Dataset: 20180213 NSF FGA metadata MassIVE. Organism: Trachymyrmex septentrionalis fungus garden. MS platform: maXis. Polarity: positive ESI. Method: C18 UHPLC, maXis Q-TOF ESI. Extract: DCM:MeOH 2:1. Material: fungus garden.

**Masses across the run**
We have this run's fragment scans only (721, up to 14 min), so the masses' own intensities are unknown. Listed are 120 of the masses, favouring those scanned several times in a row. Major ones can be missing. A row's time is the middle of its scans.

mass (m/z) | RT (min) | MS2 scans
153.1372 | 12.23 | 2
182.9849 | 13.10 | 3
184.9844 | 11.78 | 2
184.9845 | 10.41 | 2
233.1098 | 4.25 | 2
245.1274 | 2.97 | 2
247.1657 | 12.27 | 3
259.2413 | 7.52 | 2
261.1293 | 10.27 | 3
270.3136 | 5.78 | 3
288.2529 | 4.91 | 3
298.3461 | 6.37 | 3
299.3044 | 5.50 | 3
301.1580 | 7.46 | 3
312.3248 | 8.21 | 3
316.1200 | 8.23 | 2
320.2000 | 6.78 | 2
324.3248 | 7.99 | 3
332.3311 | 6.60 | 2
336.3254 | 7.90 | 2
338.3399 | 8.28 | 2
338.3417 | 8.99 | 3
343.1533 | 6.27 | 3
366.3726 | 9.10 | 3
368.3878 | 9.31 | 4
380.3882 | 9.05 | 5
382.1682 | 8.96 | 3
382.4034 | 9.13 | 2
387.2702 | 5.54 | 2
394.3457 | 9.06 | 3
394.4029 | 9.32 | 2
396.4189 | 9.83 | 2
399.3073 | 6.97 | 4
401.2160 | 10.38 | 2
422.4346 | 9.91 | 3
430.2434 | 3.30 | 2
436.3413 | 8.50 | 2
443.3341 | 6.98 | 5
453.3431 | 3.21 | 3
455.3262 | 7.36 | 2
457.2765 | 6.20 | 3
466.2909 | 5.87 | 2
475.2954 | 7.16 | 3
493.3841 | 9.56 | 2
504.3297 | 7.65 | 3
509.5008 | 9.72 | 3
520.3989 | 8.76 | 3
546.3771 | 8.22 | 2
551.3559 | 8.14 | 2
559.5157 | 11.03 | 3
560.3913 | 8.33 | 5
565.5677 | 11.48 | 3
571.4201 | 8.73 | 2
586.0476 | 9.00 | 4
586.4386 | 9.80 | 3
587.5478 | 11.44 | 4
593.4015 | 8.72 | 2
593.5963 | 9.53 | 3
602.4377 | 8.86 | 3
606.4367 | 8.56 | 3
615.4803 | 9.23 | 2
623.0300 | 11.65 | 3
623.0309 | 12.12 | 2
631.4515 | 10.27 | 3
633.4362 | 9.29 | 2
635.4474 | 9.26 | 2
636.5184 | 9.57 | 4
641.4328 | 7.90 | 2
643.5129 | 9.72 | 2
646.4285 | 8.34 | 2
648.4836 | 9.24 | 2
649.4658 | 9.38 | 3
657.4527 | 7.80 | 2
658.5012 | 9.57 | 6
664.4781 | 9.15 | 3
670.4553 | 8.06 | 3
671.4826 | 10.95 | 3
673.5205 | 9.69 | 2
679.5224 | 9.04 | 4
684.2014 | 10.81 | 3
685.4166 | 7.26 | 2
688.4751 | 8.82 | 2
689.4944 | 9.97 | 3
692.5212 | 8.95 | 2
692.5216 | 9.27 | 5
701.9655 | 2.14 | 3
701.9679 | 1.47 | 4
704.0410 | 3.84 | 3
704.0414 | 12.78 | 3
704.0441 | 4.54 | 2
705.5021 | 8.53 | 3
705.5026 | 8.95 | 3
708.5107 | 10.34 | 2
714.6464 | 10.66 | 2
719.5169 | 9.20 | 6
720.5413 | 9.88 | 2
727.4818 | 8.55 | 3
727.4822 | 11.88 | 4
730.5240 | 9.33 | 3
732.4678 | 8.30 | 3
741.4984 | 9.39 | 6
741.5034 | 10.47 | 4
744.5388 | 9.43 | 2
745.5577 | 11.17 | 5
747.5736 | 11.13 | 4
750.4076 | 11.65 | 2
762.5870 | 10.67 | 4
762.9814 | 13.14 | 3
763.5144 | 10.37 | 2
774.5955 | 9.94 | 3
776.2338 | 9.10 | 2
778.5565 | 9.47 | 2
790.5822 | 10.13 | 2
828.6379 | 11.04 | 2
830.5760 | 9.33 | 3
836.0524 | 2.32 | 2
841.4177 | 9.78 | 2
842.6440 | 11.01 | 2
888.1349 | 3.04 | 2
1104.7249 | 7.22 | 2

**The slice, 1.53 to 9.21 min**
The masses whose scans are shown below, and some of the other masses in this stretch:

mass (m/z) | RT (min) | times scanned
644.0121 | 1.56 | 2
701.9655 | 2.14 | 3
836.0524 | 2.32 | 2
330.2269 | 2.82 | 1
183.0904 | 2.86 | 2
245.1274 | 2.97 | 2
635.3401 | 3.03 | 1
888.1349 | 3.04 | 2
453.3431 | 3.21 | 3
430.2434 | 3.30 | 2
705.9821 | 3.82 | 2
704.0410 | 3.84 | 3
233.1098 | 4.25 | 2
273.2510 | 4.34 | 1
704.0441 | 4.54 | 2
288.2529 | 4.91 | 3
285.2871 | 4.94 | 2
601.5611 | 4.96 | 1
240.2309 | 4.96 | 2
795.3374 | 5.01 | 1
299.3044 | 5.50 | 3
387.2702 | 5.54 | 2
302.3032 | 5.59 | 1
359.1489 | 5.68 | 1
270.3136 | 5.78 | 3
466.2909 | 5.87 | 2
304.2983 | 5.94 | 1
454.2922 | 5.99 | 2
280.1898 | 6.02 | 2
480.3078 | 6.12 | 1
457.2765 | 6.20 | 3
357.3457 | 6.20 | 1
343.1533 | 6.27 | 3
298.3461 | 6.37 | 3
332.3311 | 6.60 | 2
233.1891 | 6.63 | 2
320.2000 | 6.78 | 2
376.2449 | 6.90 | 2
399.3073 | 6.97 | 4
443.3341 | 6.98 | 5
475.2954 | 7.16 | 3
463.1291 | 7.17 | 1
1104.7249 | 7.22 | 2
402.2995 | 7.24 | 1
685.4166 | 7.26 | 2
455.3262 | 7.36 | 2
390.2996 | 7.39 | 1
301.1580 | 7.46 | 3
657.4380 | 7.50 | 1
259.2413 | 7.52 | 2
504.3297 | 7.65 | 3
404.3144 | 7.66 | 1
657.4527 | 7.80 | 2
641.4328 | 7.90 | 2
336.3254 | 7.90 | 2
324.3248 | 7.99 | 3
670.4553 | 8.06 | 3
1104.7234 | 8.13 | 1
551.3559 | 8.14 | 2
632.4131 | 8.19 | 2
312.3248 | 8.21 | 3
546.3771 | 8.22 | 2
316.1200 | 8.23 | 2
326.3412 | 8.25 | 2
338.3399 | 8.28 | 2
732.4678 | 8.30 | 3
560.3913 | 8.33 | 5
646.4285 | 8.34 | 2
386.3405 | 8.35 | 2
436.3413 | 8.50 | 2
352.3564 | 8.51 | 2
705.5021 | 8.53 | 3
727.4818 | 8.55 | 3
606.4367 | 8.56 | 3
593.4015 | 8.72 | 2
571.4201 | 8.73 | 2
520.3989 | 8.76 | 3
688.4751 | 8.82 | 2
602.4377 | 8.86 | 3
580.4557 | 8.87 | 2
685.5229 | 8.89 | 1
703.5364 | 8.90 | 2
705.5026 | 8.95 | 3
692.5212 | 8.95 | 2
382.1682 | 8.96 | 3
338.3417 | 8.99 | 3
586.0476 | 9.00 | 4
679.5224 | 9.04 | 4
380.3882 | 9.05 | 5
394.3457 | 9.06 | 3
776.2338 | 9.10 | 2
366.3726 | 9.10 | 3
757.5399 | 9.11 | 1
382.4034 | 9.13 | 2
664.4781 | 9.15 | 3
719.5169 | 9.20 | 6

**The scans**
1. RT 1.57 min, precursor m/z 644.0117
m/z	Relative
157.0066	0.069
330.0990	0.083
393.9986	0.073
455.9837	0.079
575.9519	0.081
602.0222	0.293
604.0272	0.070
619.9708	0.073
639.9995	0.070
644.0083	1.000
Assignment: Precursor loses C5H8 to 575.9519.

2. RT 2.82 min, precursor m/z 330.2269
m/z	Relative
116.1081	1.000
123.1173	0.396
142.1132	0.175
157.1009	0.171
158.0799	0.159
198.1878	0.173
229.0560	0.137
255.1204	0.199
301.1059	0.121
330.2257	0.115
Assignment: Ion formula probably C17H32NO5+.
Peaks:
- 330.2257 C17H32NO5+ (precursor)
- 158.0799 C7H12NO3+ (loss of C10H20O2)
- 157.1009 C12H13+
- 123.1173 C9H15+
- 116.1081 C6H14NO+

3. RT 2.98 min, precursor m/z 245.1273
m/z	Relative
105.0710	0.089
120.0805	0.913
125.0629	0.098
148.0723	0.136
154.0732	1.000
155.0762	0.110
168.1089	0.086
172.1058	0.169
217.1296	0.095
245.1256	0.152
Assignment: Likely formula C14H16N2O2 ([M+H]+, ion C14H17N2O2+). Likely class: Carboxylic acids and derivatives.
Peaks:
- 245.1256 C14H17N2O2+ (precursor)
- 120.0805 C8H10N+ (loss of C6H7NO2)
Chance of each structure for C14H16N2O2 [M+H]+:
- cyclo(L-Phe-D-Pro), O=C1NC(Cc2ccccc2)C(=O)N2CCCC12, p=25%
- something else, p=75%

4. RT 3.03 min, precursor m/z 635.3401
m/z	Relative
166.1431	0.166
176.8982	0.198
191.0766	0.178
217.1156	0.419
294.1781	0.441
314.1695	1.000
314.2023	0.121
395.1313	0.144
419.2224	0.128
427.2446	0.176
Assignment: Likely formula C30H46N6O9 ([M+H]+, ion C30H47N6O9+). A better scan would help confirm this.
Peaks:
- 314.2023 C10H28N5O6+
- 314.1695 C14H24N3O5+
- 191.0766 C5H11N4O4+
Chance of each structure for C30H46N6O9 [M+H]+:
- CC(C)CC(NC(=O)C1CCCN1C(=O)C1CCC(=O)N1)C(=O)N1CCCC1C(=O)N1CCCC1C(=O)NC(C(=O)O)C(C)O (in silico), p=11%
- something else, p=89%

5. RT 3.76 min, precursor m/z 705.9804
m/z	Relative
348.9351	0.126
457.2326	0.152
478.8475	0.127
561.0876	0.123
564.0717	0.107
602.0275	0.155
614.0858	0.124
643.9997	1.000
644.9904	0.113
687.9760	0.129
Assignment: Formula only (level 4): C18H21BrF3N5O14, [M+K]+.
Peaks:
- 687.9760 C18H19BrF3KN5O13+ (loss of H2O)
- 644.9904 C17H21BrF2KN4O13+ (loss of CFNO)
- 561.0876 C17H20F3N4O14+ (loss of CHBrKN)

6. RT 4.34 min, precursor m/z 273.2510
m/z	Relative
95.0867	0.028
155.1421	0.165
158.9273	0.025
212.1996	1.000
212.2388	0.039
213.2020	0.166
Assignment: Ion formula probably C15H33N2O2+. A better scan would help confirm this.
Peaks:
- 212.1996 C13H26NO+ (loss of C2H7NO)
- 155.1421 C10H19O+ (loss of C5H14N2O)

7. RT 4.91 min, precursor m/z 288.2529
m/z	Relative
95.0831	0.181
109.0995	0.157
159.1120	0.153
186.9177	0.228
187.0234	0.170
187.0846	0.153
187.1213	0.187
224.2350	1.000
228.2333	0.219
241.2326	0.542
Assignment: Composition C16H34NO3+; not identified further. Some main peaks are unassigned, so the spectrum may be mixed.

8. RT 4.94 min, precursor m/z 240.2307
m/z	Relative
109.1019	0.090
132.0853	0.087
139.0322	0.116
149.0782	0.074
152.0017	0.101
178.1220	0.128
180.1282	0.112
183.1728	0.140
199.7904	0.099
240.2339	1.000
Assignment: Ion formula probably C15H30NO+. A better scan would help confirm this.

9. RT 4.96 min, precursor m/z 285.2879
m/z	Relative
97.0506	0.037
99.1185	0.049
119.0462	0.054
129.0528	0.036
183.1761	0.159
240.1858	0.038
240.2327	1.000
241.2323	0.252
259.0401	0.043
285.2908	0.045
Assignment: [M+H]+ of C17H36N2O; a weak lead is N-[3-(Dimethylamino)propyl]dodecanamide, CCCCCCCCCCCC(=O)NCCCN(C)C or something close to it. A better scan would help confirm this.
Peaks:
- 285.2908 C17H37N2O+ (precursor)
- 240.2327 C15H30NO+ (loss of C2H7N)

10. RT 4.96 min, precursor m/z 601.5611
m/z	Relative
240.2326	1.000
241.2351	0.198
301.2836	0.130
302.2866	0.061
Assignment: Ion formula probably C34H73N4O4+.
Peaks:
- 301.2836 C17H37N2O2+
- 240.2326 C15H30NO+

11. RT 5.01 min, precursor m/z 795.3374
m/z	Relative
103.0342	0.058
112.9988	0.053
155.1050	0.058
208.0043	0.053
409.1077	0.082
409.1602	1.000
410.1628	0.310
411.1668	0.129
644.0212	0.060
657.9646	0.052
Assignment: Ion formula probably C44H52NaO12+. Another ion of the same compound would help confirm this.

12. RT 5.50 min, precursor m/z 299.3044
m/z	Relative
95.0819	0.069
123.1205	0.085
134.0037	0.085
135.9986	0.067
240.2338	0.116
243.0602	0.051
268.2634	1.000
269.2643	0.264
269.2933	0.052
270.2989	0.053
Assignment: Likely formula C18H38N2O ([M+H]+, ion C18H39N2O+).
Peaks:
- 269.2933 C17H37N2+ (loss of CH2O)
- 268.2634 C17H34NO+ (loss of CH5N)

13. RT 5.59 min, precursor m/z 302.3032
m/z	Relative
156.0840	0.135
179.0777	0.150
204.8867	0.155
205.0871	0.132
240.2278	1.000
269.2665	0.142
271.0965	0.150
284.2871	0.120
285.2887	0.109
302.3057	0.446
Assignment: Ion formula probably C18H40NO2+. A better scan would help confirm this. Some main peaks are unassigned, so the spectrum may be mixed.

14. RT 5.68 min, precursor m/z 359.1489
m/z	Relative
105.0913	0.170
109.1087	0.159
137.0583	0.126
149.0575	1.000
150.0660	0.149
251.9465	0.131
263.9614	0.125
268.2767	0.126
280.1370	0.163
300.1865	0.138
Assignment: Ion formula probably C20H23O6+. Some main peaks are unassigned, so the spectrum may be mixed.

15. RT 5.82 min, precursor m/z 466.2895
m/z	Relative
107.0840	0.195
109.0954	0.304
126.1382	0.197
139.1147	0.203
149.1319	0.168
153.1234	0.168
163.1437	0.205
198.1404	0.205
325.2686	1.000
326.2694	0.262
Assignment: Ion formula probably C22H45NO7P+.

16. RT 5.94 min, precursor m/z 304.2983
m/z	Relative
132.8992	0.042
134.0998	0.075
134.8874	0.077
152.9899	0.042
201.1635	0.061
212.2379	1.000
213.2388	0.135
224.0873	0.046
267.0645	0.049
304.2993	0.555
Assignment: Composition C21H38N+; not identified further.
Peaks:
- 304.2993 C21H38N+ (precursor)
- 212.2379 C14H30N+ (loss of C7H8)

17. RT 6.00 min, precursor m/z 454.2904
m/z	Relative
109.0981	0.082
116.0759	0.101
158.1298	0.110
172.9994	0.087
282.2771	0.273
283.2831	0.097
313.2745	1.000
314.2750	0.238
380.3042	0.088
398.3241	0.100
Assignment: Fragments are those of a lysophosphatidylethanolamine. Mass fits LPE 16:0, C21H44NO7P, as [M+H]+.
Peaks:
- 313.2745 C19H37O3+ (loss of C2H8NO4P)
- 282.2771 C18H36NO+ (loss of C3H9O6P)
- 172.9994 C6H6O4P+

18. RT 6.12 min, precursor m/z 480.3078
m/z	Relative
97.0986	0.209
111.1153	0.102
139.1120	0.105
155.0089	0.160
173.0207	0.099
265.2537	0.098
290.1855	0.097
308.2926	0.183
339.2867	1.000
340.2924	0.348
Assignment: LPE 18:1, C23H46NO7P, [M+H]+; lysophosphatidylethanolamine by its class-specific fragments. Double-bond position and branching are not determined.
Peaks:
- 339.2867 C21H39O3+ (loss of C2H8NO4P)
- 308.2926 C20H38NO+ (loss of C3H9O6P)
- 290.1855 C14H29NO3P+ (loss of C9H18O4)
- 265.2537 C18H33O+
- 173.0207 C3H10O6P+
- 155.0089 C3H8O5P+
- 139.1120 C9H15O+
- 111.1153 C8H15+

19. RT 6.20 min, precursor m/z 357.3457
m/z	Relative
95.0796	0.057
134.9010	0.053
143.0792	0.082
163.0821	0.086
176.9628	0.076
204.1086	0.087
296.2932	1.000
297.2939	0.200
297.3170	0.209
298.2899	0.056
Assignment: Ranked ion formulas (unconfirmed): C21H45N2O2+, score 0.12.

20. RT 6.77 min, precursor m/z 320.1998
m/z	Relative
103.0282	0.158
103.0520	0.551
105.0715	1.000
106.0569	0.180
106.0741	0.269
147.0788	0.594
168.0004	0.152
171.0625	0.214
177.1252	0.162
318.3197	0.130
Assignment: Composition C22H26NO+; not identified further. A better scan would help confirm this. Some main peaks are unassigned, so the spectrum may be mixed.

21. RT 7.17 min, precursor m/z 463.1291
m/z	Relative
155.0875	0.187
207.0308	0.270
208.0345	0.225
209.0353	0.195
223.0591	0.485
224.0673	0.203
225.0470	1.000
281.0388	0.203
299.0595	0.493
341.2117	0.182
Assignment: Composition C23H22F3N2O3S+; not identified further. A better scan would help confirm this.
Peaks:
- 224.0673 C12H9F3N+

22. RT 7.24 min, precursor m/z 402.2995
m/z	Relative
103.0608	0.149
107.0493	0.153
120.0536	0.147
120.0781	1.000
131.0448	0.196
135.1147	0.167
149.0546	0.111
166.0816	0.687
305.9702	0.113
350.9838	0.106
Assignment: Composition C25H40NO3+; not identified further. Some main peaks are unassigned, so the spectrum may be mixed.

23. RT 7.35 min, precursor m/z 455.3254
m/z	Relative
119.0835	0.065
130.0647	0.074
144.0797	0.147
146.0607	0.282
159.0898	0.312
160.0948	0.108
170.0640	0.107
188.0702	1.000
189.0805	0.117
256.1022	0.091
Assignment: Likely formula C28H42N2O3 ([M+H]+, ion C28H43N2O3+). Likely class: Carboxylic acids and derivatives.
Peaks:
- 188.0702 C11H10NO2+
- 146.0607 C9H8NO+
- 144.0797 C10H10N+
- 130.0647 C9H8N+

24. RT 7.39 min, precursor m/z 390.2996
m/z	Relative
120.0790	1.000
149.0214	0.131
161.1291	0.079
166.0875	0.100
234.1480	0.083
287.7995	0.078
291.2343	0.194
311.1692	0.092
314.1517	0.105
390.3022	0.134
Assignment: Ranked ion formulas (unconfirmed): C24H40NO3+, score 0.29.

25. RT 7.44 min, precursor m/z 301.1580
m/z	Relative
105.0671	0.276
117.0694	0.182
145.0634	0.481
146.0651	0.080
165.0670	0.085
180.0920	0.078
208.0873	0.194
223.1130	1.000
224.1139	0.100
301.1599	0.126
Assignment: Small ions: 117.0694 C9H9+. Ranked ion formulas (unconfirmed): C14H25N2O3S+, score 0.20.

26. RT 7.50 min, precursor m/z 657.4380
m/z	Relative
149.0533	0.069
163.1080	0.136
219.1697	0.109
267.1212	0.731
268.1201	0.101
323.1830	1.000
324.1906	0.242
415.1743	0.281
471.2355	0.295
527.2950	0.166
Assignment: Tentatively CC(C)(C)c1cc(CCC(=O)OCC(CO)(CO)COC(=O)CCc2cc(C(C)(C)C)c(O)c(C(C)(C)C)c2)cc(C(C)(C)C)c1O (C39H60O8, [M+H]+).
Peaks:
- 527.2950 C31H43O7+ (loss of C8H18O)
- 471.2355 C27H35O7+ (loss of C12H26O)
- 415.1743 C23H27O7+
- 323.1830 C18H27O5+
- 267.1212 C14H19O5+
Chance of each structure for C39H60O8 [M+H]+:
- CC(C)(C)c1cc(CCC(=O)OCC(CO)(CO)COC(=O)CCc2cc(C(C)(C)C)c(O)c(C(C)(C)C)c2)cc(C(C)(C)C)c1O, p=62%
- CC(C)(C)c1cc(CCC(=O)OCC(C)(COC(=O)CCc2cc(C(C)(C)C)c(O)c(C(C)(C)C)c2)C(O)O)cc(C(C)(C)C)c1O, p=7%
- something else, p=31%

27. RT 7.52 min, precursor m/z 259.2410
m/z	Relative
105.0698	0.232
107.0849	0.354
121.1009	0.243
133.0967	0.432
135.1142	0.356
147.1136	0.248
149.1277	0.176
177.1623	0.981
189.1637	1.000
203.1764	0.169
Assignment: Ion formula probably C19H31+. Possibly formed in the source.
Peaks:
- 189.1637 C14H21+ (loss of C5H10)
- 177.1623 C13H21+ (loss of C6H10)
- 121.1009 C9H13+ (loss of C10H18)
- 107.0849 C8H11+ (loss of C11H20)
- 105.0698 C8H9+ (loss of C11H22)

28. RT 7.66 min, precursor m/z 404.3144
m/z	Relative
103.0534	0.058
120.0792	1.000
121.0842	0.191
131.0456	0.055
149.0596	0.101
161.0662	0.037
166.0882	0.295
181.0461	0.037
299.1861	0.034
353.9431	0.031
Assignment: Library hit: Phe-C16:0; C25H41NO3; [M+H]+; CCCCCCCCCCCCCCCC(=O)NC(Cc1ccccc1)C(=O)O. Could also be FA 16:0 amide of phenylalanine.
Peaks:
- 149.0596 C9H9O2+
- 120.0792 C8H10N+
- 103.0534 C8H7+

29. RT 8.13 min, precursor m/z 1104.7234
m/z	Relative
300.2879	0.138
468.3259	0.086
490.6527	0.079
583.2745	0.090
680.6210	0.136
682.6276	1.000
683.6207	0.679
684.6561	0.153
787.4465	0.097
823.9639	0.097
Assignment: Ion formula probably C54H107NO19P+. A better scan would help confirm this.
Peaks:
- 787.4465 C33H72O18P+
- 683.6207 C42H83O6+
- 300.2879 C18H38NO2+
Chance of each structure for C54H106NO19P [M+H]+:
- MIPC-D (C24), CCCCCCCCCCCCCCCCCCCCCC(O)C(O)C(=O)NC(COP(=O)(O)OC1C(O)C(O)C(O)C(O)C1OC1OC(CO)C(O)C(O)C1O)C(O)C(O)CCCCCCCCCCCCCC, p=20%
- something else, p=80%

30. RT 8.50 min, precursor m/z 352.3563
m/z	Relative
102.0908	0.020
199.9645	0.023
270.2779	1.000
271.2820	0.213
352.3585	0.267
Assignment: Likely formula C23H45NO ([M+H]+, ion C23H46NO+).
Peaks:
- 352.3585 C23H46NO+ (precursor)
- 270.2779 C17H36NO+ (loss of C6H10)
Chance of each structure for C23H45NO [M+H]+:
- N-cyclohexylheptadecanamide, CCCCCCCCCCCCCCCCC(=O)NC1CCCCC1, p=25%
- CCCCCCCCCCCCCCCC(=O)N(C)C1CCCCC1 (in silico), p=4%
- something else, p=71%

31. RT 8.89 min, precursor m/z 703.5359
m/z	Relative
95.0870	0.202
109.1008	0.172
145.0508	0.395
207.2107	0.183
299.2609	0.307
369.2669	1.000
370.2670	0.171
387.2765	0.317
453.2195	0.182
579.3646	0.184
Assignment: Likely formula C39H74O10 ([M+H]+, ion C39H75O10+).

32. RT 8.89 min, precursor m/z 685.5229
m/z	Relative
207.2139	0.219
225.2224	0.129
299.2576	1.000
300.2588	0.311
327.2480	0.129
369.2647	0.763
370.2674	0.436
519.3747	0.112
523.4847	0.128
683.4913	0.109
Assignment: Appears at about the same time as scan 31, and together they fit one molecule, C39H74O10, as [M+H]+ there and [M+H-H2O]+ here. That would make the ion C39H73O9+.
Peaks:
- 523.4847 C37H63O+
- 369.2647 C21H37O5+
- 299.2576 C18H35O3+
- 225.2224 C15H29O+

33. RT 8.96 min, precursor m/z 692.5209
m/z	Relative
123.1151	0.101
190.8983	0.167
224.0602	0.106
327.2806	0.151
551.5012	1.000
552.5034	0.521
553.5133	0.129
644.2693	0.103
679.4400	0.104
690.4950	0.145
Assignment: Level 3: PE 32:0 | C37H74NO8P | [M+H]+.
Peaks:
- 551.5012 C35H67O4+ (loss of C2H8NO4P)

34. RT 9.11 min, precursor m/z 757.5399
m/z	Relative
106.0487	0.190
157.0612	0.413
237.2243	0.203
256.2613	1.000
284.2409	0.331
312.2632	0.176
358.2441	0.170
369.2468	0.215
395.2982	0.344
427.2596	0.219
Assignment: Small ions: 106.0487 C3H8NO3+.

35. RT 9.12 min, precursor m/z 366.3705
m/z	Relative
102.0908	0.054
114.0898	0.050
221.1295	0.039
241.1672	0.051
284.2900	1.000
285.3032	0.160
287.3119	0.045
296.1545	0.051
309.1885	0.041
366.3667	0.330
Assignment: Ion formula probably C24H48NO+. A better scan would help confirm this. Some main peaks are unassigned, so the spectrum may be mixed.

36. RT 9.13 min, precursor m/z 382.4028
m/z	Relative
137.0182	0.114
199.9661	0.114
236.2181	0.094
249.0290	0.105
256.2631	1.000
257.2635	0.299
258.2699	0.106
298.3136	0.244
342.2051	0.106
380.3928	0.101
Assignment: Ion formula probably C25H52NO+. A better scan would help confirm this. Some main peaks are unassigned, so the spectrum may be mixed.

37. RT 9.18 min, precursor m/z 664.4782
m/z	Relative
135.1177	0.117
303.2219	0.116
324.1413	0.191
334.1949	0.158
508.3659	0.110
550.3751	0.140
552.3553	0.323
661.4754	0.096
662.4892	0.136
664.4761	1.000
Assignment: Small ions: 135.1177 C10H15+.

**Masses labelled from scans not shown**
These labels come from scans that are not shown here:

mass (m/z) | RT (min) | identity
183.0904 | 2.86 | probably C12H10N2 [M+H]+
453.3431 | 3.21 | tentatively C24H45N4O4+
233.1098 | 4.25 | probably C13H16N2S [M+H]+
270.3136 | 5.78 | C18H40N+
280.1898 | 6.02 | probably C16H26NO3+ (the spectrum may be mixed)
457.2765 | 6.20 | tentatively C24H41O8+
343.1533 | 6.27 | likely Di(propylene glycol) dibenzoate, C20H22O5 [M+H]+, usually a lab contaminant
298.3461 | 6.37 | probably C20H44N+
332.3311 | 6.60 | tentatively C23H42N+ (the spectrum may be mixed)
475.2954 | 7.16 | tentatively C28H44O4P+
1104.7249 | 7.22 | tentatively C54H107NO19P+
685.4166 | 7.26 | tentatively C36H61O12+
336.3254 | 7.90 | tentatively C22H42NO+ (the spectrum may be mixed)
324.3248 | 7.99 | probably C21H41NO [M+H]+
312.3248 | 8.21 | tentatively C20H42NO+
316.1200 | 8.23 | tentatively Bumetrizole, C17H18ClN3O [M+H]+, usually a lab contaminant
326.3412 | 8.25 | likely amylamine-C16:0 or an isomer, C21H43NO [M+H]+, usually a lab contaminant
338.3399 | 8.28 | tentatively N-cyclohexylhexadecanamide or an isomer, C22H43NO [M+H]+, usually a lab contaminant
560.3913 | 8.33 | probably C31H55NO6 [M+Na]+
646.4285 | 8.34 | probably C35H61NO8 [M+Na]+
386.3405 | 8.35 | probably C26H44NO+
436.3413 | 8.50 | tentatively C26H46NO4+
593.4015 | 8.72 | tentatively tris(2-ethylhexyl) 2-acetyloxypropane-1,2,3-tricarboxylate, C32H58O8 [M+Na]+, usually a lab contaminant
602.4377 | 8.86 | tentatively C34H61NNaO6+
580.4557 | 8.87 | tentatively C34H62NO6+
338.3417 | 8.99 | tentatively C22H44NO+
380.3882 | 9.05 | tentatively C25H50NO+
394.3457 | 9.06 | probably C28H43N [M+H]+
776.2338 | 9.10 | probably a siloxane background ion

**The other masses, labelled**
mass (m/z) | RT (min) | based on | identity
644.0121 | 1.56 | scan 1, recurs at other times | not assigned (perhaps background, or a peak's tail)
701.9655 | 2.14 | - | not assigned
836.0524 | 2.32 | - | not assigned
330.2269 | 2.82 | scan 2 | tentatively C17H32NO5+
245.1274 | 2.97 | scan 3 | probably C14H16N2O2 [M+H]+
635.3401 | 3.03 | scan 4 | probably C30H46N6O9 [M+H]+
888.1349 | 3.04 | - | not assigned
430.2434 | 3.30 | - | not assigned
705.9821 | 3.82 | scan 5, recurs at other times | probably C18H21BrF3N5O14 [M+K]+ (perhaps background, or a peak's tail)
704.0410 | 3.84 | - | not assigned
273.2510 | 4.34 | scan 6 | tentatively C15H33N2O2+
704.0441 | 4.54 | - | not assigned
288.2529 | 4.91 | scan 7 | probably C16H34NO3+ (the spectrum may be mixed)
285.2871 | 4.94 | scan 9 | tentatively N-[3-(Dimethylamino)propyl]dodecanamide or an isomer, C17H36N2O [M+H]+, usually a lab contaminant
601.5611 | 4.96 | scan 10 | tentatively C34H73N4O4+
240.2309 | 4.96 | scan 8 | tentatively C15H30NO+
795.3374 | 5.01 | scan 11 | tentatively C44H52NaO12+
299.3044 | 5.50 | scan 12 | probably C18H38N2O [M+H]+
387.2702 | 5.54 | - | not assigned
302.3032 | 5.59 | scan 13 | tentatively C18H40NO2+ (the spectrum may be mixed)
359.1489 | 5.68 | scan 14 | tentatively C20H23O6+ (the spectrum may be mixed)
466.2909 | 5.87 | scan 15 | tentatively C22H45NO7P+
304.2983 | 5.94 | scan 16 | C21H38N+
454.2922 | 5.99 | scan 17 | LPE 16:0, C21H44NO7P [M+H]+
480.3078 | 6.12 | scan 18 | LPE 18:1, C23H46NO7P [M+H]+
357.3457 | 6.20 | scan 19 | not assigned
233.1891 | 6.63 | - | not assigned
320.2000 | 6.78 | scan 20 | probably C22H26NO+ (the spectrum may be mixed)
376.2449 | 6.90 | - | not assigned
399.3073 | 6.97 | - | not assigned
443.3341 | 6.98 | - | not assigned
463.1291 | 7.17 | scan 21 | probably C23H22F3N2O3S+
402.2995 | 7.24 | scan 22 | probably C25H40NO3+ (the spectrum may be mixed)
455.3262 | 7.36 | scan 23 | probably C28H42N2O3 [M+H]+
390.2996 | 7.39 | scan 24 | not assigned
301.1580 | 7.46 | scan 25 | not assigned
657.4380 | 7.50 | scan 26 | tentatively CC(C)(C)c1cc(CCC(=O)OCC(CO)(CO)COC(=O)CCc2cc(C(C)(C)C)c(O)c(C(C)(C)C)c2)cc(C(C)(C)C)c1O, C39H60O8 [M+H]+, usually a lab contaminant
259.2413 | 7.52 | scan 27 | tentatively C19H31+
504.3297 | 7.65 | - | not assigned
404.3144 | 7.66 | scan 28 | putatively Phe-C16:0 or an isomer, C25H41NO3 [M+H]+
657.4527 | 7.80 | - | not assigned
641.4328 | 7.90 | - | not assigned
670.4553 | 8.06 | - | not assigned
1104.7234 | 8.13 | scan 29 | tentatively C54H107NO19P+
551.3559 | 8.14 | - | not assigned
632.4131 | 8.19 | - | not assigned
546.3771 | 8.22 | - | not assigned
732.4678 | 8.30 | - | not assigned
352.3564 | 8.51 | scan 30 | probably C23H45NO [M+H]+
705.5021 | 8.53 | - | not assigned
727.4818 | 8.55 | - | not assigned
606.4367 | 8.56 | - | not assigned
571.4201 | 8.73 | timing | probably [M+H]+ of the molecule that gives 593.4015 (C32H58O8), usually a lab contaminant
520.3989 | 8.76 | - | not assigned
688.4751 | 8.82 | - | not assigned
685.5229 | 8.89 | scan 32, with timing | probably [M+H-H2O]+ of the molecule that gives 703.5364 (C39H74O10)
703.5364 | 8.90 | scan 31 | probably C39H74O10 [M+H]+
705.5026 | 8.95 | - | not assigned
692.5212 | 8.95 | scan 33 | PE 32:0, C37H74NO8P [M+H]+
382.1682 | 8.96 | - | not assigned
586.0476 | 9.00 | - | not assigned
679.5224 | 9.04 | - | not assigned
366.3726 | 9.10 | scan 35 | tentatively C24H48NO+ (the spectrum may be mixed)
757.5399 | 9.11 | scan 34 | not assigned
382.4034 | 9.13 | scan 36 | tentatively C25H52NO+ (the spectrum may be mixed)
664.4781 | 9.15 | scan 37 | not assigned
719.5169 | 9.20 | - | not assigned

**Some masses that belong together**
- At 8.72 min, 2 masses probably come from one molecule, tentatively tris(2-ethylhexyl) 2-acetyloxypropane-1,2,3-tricarboxylate (C32H58O8), usually a lab contaminant: 593.4015 [M+Na]+ and 571.4201 [M+H]+.
- At 8.90 min, 2 masses probably come from one molecule, C39H74O10: 703.5364 [M+H]+ and 685.5229 [M+H-H2O]+.